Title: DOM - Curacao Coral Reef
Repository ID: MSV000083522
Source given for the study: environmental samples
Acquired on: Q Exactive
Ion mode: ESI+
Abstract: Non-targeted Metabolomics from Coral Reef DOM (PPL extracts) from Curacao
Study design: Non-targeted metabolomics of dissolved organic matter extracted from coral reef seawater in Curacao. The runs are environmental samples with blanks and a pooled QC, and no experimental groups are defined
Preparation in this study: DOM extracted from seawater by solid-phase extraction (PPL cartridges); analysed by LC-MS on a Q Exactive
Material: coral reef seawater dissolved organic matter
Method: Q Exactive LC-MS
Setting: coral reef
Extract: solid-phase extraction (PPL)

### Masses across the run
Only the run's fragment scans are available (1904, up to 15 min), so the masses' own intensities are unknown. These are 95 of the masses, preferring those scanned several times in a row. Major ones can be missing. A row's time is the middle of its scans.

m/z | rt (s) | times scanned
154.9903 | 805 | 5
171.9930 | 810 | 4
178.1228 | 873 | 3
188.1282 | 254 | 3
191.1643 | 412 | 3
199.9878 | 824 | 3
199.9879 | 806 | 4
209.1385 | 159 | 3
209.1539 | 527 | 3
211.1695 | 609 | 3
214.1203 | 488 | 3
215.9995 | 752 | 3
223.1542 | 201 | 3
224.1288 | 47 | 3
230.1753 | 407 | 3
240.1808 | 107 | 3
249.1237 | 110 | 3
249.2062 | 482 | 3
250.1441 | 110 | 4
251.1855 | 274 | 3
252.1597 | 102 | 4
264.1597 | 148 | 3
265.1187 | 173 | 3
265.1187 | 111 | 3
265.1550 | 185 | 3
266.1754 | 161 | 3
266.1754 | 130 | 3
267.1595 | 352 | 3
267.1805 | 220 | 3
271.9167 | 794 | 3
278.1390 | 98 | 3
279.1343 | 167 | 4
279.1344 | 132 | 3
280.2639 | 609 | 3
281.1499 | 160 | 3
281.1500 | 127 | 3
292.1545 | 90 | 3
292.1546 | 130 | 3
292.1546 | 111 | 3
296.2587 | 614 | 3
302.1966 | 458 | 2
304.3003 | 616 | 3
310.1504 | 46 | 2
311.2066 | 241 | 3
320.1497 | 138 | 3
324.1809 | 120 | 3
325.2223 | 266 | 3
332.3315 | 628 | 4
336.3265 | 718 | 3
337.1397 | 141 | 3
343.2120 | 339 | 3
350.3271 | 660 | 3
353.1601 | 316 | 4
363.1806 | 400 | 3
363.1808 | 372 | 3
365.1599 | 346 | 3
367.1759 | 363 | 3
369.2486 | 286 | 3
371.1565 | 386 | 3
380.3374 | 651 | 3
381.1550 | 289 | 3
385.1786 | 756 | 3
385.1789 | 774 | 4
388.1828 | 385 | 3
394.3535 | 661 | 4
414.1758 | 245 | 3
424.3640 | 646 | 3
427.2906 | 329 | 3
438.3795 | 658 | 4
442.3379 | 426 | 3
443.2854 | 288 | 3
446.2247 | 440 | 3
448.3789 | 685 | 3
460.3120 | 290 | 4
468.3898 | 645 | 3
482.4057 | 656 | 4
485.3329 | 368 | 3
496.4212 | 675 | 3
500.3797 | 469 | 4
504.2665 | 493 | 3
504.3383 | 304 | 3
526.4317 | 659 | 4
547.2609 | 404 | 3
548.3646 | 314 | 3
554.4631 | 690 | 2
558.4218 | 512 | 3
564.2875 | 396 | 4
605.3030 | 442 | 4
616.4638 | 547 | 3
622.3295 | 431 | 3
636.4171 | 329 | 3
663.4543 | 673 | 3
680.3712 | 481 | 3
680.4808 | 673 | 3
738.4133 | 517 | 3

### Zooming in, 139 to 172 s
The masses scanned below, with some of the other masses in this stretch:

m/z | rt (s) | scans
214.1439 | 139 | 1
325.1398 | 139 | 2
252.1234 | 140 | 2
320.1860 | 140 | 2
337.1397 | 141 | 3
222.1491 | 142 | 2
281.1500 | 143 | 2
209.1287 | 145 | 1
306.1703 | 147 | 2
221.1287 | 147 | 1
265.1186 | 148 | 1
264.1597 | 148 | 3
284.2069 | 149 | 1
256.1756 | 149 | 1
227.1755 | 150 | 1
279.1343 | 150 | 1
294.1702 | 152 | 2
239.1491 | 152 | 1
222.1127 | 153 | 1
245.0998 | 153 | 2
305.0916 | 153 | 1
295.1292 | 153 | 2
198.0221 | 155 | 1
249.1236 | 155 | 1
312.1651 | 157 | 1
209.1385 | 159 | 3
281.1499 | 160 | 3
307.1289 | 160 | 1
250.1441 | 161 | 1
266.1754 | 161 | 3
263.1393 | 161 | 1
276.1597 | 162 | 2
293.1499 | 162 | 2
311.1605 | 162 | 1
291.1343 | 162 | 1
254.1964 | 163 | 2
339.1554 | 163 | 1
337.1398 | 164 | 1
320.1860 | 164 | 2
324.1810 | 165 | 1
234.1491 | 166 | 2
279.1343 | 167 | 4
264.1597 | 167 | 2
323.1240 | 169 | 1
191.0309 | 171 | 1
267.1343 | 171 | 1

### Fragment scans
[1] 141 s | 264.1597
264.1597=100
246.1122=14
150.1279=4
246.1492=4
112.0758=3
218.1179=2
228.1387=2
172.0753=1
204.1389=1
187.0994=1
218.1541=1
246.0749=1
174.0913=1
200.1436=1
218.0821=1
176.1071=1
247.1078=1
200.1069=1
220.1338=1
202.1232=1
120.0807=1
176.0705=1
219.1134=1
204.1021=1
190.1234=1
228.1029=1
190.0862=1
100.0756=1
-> Ion formula probably C15H22NO3+.
Annotated peaks: m/z 264.1597 C15H22NO3+ (precursor); m/z 246.1492 C15H20NO2+; m/z 228.1387 C15H18NO+; m/z 220.1338 C13H18NO2+; m/z 218.1541 C14H20NO+; m/z 218.1179 C13H16NO2+; m/z 204.1389 C13H18NO+; m/z 204.1021 C12H14NO2+; m/z 202.1232 C13H16NO+; m/z 200.1436 C14H18N+; m/z 200.1069 C13H14NO+; m/z 190.1234 C12H16NO+; m/z 190.0862 C11H12NO2+; m/z 176.1071 C11H14NO+; m/z 176.0705 C10H10NO2+; m/z 174.0913 C11H12NO+; m/z 150.1279 C10H16N+; m/z 120.0807 C8H10N+; m/z 112.0758 C6H10NO+; m/z 100.0756 C5H10NO+

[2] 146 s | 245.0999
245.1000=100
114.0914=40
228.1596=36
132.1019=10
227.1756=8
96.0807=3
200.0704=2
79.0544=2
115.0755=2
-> Ion formula C9H18NaO6+; adduct and structure open. This ion alone may not settle the call.

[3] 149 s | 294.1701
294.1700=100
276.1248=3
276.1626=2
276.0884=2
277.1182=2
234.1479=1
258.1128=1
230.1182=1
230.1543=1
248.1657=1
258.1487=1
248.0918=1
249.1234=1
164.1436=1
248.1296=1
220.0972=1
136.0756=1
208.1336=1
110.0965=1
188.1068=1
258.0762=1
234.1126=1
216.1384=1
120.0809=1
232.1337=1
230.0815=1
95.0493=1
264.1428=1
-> Ion formula probably C16H24NO4+.

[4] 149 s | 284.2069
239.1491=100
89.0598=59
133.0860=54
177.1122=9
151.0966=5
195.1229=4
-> [M+NH4]+ of C12H26O6; best candidate, uncertain: 3,6,9,12,15-Pentaoxaheptadecan-1-ol, CCOCCOCCOCCOCCOCCO.
Annotated peaks: m/z 239.1491 C10H23O6+; m/z 195.1229 C8H19O5+; m/z 151.0966 C6H15O4+; m/z 133.0860 C6H13O3+; m/z 89.0598 C4H9O2+
Ranked candidates for C12H26O6 [M+NH4]+: 3,6,9,12,15-Pentaoxaheptadecan-1-ol, CCOCCOCCOCCOCCOCCO 55%; something else 45%

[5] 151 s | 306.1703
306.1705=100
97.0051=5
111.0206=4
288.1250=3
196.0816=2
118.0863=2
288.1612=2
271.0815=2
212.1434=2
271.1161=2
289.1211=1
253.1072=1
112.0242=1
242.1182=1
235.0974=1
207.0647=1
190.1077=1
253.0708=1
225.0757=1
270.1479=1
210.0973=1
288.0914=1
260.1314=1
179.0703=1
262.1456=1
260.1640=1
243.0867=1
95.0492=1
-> Ion formula C17H24NO4+; adduct and structure open. A better scan would help confirm this.

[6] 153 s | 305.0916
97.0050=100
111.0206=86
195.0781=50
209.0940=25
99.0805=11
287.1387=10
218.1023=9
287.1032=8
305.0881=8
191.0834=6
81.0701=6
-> Ion formula probably C9H23O7P2+.
Annotated peaks: m/z 305.0881 C9H23O7P2+ (precursor); m/z 209.0940 C8H18O4P+; m/z 195.0781 C7H16O4P+; m/z 191.0834 C8H16O3P+; m/z 111.0206 C2H8O3P+; m/z 99.0805 C6H11O+; m/z 97.0050 CH6O3P+; m/z 81.0701 C6H9+

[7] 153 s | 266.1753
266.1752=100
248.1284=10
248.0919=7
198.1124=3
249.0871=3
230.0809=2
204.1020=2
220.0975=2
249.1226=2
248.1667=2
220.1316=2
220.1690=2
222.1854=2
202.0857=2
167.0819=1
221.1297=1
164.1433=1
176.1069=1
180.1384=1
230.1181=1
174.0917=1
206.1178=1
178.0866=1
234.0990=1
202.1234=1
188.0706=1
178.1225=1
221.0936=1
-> Ion formula C15H24NO3+; adduct and structure open.

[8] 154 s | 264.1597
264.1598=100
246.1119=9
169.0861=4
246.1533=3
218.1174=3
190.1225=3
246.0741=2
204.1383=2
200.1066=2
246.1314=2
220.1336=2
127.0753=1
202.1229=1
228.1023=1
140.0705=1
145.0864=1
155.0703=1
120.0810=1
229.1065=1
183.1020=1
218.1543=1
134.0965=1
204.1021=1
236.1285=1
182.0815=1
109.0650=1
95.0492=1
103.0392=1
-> Ion formula probably C15H22NO3+.
Annotated peaks: m/z 264.1598 C15H22NO3+ (precursor); m/z 236.1285 C13H18NO3+; m/z 220.1336 C13H18NO2+; m/z 218.1543 C14H20NO+; m/z 218.1174 C13H16NO2+; m/z 204.1383 C13H18NO+; m/z 204.1021 C12H14NO2+; m/z 202.1229 C13H16NO+; m/z 200.1066 C13H14NO+; m/z 190.1225 C12H16NO+; m/z 183.1020 C10H15O3+; m/z 182.0815 C9H12NO3+; m/z 169.0861 C9H13O3+; m/z 155.0703 C8H11O3+; m/z 145.0864 C7H13O3+; m/z 140.0705 C7H10NO2+; m/z 134.0965 C9H12N+; m/z 127.0753 C7H11O2+; m/z 120.0810 C8H10N+; m/z 109.0650 C7H9O+; m/z 103.0392 C4H7O3+; m/z 95.0492 C6H7O+

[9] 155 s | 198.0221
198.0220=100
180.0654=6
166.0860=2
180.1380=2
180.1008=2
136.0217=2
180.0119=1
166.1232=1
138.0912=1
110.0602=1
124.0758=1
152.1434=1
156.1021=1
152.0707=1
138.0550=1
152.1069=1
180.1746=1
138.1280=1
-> Losses from the precursor: H2O to 180.0119. Fragments with one fitting formula: 138.0550 C7H8NO2+, 110.0602 C6H8NO+. No confident formula. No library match.

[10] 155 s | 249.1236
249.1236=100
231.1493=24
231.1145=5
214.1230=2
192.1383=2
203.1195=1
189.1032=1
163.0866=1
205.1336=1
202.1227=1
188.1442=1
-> Ion formula probably C13H17N2O3+. A better scan would help confirm this.

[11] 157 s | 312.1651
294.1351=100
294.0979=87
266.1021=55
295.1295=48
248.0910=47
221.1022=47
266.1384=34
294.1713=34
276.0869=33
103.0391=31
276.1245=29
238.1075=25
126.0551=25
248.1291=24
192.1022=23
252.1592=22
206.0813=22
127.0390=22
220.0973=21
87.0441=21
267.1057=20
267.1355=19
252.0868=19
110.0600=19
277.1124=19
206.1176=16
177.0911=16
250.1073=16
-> Ion formula probably C12H26NO8+. This ion alone may not settle the call.

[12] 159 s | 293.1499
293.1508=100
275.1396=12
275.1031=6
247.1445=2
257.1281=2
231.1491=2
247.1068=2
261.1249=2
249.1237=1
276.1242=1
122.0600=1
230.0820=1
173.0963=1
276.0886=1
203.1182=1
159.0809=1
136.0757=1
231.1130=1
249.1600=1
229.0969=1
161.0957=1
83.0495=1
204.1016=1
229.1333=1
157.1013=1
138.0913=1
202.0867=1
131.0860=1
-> Ion formula C15H21N2O4+; adduct and structure open. A better scan would help confirm this.
Annotated peaks: m/z 293.1508 C15H21N2O4+ (precursor); m/z 275.1396 C15H19N2O3+; m/z 257.1281 C15H17N2O2+; m/z 249.1600 C14H21N2O2+; m/z 249.1237 C13H17N2O3+; m/z 247.1445 C14H19N2O2+; m/z 231.1491 C14H19N2O+; m/z 231.1130 C13H15N2O2+; m/z 230.0820 C13H12NO3+; m/z 229.1333 C14H17N2O+; m/z 229.0969 C13H13N2O2+; m/z 204.1016 C12H14NO2+; m/z 203.1182 C12H15N2O+; m/z 202.0867 C12H12NO2+; m/z 173.0963 C12H13O+; m/z 161.0957 C11H13O+; m/z 159.0809 C11H11O+; m/z 157.1013 C12H13+; m/z 138.0913 C8H12NO+; m/z 136.0757 C8H10NO+; m/z 131.0860 C10H11+; m/z 122.0600 C7H8NO+; m/z 83.0495 C5H7O+

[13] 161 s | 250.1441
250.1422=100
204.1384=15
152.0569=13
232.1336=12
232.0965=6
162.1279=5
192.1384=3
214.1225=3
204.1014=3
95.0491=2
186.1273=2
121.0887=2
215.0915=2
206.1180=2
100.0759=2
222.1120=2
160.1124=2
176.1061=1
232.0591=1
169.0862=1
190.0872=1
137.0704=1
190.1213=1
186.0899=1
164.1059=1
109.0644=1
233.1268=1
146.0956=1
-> Losses from the precursor: H2O to 232.1336, 2 H2O to 214.1225, CH2O2 to 204.1384, C2H6O to 204.1014. Fragments with one fitting formula: 169.0862 C9H13O3+, 162.1279 C11H16N+, 160.1124 C11H14N+, 109.0644 C7H9O+, 100.0759 C5H10NO+, 95.0491 C6H7O+. No confident formula. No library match.

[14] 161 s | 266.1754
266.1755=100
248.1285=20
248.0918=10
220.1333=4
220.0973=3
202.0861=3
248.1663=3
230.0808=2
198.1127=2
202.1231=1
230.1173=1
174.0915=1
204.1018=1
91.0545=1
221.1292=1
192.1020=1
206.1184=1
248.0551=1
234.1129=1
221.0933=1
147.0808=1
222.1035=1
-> Ion formula C15H24NO3+; adduct and structure open.

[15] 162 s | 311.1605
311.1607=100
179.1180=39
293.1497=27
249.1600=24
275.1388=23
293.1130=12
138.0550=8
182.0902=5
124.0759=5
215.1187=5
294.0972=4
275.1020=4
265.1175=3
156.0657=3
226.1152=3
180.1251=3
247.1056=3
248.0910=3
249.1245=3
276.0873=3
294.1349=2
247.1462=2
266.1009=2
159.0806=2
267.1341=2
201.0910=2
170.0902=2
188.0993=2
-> Ion formula probably C15H23N2O5+.
Annotated peaks: m/z 311.1607 C15H23N2O5+ (precursor); m/z 293.1497 C15H21N2O4+; m/z 275.1388 C15H19N2O3+; m/z 267.1341 C13H19N2O4+; m/z 265.1175 C13H17N2O4+; m/z 249.1600 C14H21N2O2+; m/z 248.0910 C13H14NO4+; m/z 215.1187 C13H15N2O+; m/z 201.0910 C13H13O2+; m/z 179.1180 C10H15N2O+; m/z 159.0806 C11H11O+; m/z 156.0657 C7H10NO3+; m/z 138.0550 C7H8NO2+; m/z 124.0759 C7H10NO+

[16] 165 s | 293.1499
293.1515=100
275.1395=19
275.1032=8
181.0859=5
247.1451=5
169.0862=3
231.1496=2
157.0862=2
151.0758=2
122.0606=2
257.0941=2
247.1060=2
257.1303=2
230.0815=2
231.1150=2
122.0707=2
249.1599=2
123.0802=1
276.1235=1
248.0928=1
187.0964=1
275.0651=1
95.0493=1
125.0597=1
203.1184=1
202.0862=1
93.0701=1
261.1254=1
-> Losses from the precursor: H2O to 275.1395, CH2O2 to 247.1451. Fragments with one fitting formula: 169.0862 C9H13O3+, 157.0862 C8H13O3+, 151.0758 C9H11O2+, 125.0597 C7H9O2+, 123.0802 C8H11O+, 95.0493 C6H7O+, 93.0701 C7H9+. No confident formula. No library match.

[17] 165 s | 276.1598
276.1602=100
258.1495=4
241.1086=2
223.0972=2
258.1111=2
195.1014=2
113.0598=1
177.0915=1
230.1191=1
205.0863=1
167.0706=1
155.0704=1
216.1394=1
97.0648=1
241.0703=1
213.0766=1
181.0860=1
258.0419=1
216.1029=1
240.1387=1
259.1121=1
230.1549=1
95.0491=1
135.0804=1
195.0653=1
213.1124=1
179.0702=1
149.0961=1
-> Ion formula probably C16H22NO3+.
Annotated peaks: m/z 276.1602 C16H22NO3+ (precursor); m/z 258.1495 C16H20NO2+; m/z 240.1387 C16H18NO+; m/z 230.1549 C15H20NO+; m/z 216.1029 C13H14NO2+; m/z 205.0863 C12H13O3+; m/z 195.1014 C11H15O3+; m/z 181.0860 C10H13O3+; m/z 179.0702 C10H11O3+; m/z 177.0915 C11H13O2+; m/z 167.0706 C9H11O3+; m/z 155.0704 C8H11O3+; m/z 149.0961 C10H13O+; m/z 135.0804 C9H11O+; m/z 113.0598 C6H9O2+; m/z 97.0648 C6H9O+; m/z 95.0491 C6H7O+

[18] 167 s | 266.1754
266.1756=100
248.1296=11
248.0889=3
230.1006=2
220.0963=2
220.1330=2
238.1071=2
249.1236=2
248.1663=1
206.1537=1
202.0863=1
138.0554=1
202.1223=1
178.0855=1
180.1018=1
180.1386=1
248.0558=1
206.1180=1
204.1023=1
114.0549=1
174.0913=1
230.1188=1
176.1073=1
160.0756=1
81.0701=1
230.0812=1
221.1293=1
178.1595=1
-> Ion formula probably C15H24NO3+.

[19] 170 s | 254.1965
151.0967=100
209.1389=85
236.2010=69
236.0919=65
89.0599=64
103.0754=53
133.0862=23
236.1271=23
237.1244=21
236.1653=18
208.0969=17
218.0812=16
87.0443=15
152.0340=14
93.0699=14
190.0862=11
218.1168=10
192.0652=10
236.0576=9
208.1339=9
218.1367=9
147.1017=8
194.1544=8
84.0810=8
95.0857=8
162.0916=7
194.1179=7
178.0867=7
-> Ion C11H28NO5+, likely [M+NH4]+ of C11H24O5; structure open.
Annotated peaks: m/z 209.1389 C9H21O5+; m/z 151.0967 C6H15O4+; m/z 133.0862 C6H13O3+; m/z 103.0754 C5H11O2+; m/z 95.0857 C7H11+; m/z 93.0699 C7H9+; m/z 89.0599 C4H9O2+; m/z 87.0443 C4H7O2+

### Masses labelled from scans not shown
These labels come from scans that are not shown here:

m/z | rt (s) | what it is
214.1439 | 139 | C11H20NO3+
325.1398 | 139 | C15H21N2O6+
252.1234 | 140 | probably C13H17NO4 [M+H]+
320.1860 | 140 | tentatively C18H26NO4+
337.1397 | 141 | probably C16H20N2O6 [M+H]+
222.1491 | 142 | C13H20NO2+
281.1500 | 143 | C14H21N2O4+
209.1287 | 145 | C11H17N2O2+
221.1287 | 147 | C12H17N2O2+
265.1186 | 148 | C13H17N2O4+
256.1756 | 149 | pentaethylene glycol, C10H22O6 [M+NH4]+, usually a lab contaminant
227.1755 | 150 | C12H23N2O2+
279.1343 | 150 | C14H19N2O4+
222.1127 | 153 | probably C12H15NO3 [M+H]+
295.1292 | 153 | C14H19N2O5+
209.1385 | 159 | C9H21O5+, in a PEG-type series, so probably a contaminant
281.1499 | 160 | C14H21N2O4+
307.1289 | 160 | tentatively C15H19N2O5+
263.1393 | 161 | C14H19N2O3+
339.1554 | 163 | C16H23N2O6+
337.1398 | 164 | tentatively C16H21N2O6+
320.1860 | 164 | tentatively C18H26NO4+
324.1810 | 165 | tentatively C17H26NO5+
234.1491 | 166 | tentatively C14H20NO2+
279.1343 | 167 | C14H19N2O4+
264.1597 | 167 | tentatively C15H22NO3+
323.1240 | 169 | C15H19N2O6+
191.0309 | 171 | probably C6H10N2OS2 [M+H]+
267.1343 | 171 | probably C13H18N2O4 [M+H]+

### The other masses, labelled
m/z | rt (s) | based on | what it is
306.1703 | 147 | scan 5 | probably C17H24NO4+
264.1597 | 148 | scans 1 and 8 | tentatively C15H22NO3+
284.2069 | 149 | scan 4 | tentatively 3,6,9,12,15-Pentaoxaheptadecan-1-ol, C12H26O6 [M+NH4]+, usually a lab contaminant
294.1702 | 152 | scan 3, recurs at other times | tentatively C16H24NO4+ (perhaps background, or a peak's tail)
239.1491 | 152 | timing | probably [M+H]+ of the molecule that gives 256.1756 (pentaethylene glycol), usually a lab contaminant
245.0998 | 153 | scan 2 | probably C9H18NaO6+
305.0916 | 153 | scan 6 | tentatively C9H23O7P2+
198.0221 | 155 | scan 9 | unassigned
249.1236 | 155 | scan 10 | tentatively C13H17N2O3+
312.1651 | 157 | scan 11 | tentatively C12H26NO8+
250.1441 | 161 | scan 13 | unassigned
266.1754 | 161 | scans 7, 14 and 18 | probably C15H24NO3+
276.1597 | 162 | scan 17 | tentatively C16H22NO3+
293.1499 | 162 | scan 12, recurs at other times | probably C15H21N2O4+ (perhaps background, or a peak's tail)
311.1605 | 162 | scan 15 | tentatively C15H23N2O5+
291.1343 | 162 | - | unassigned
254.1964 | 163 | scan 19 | probably C11H24O5 [M+NH4]+

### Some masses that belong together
- At 149 s, 2 masses probably come from one molecule, pentaethylene glycol (C10H22O6), usually a lab contaminant: 256.1756 [M+NH4]+ and 239.1491 [M+H]+.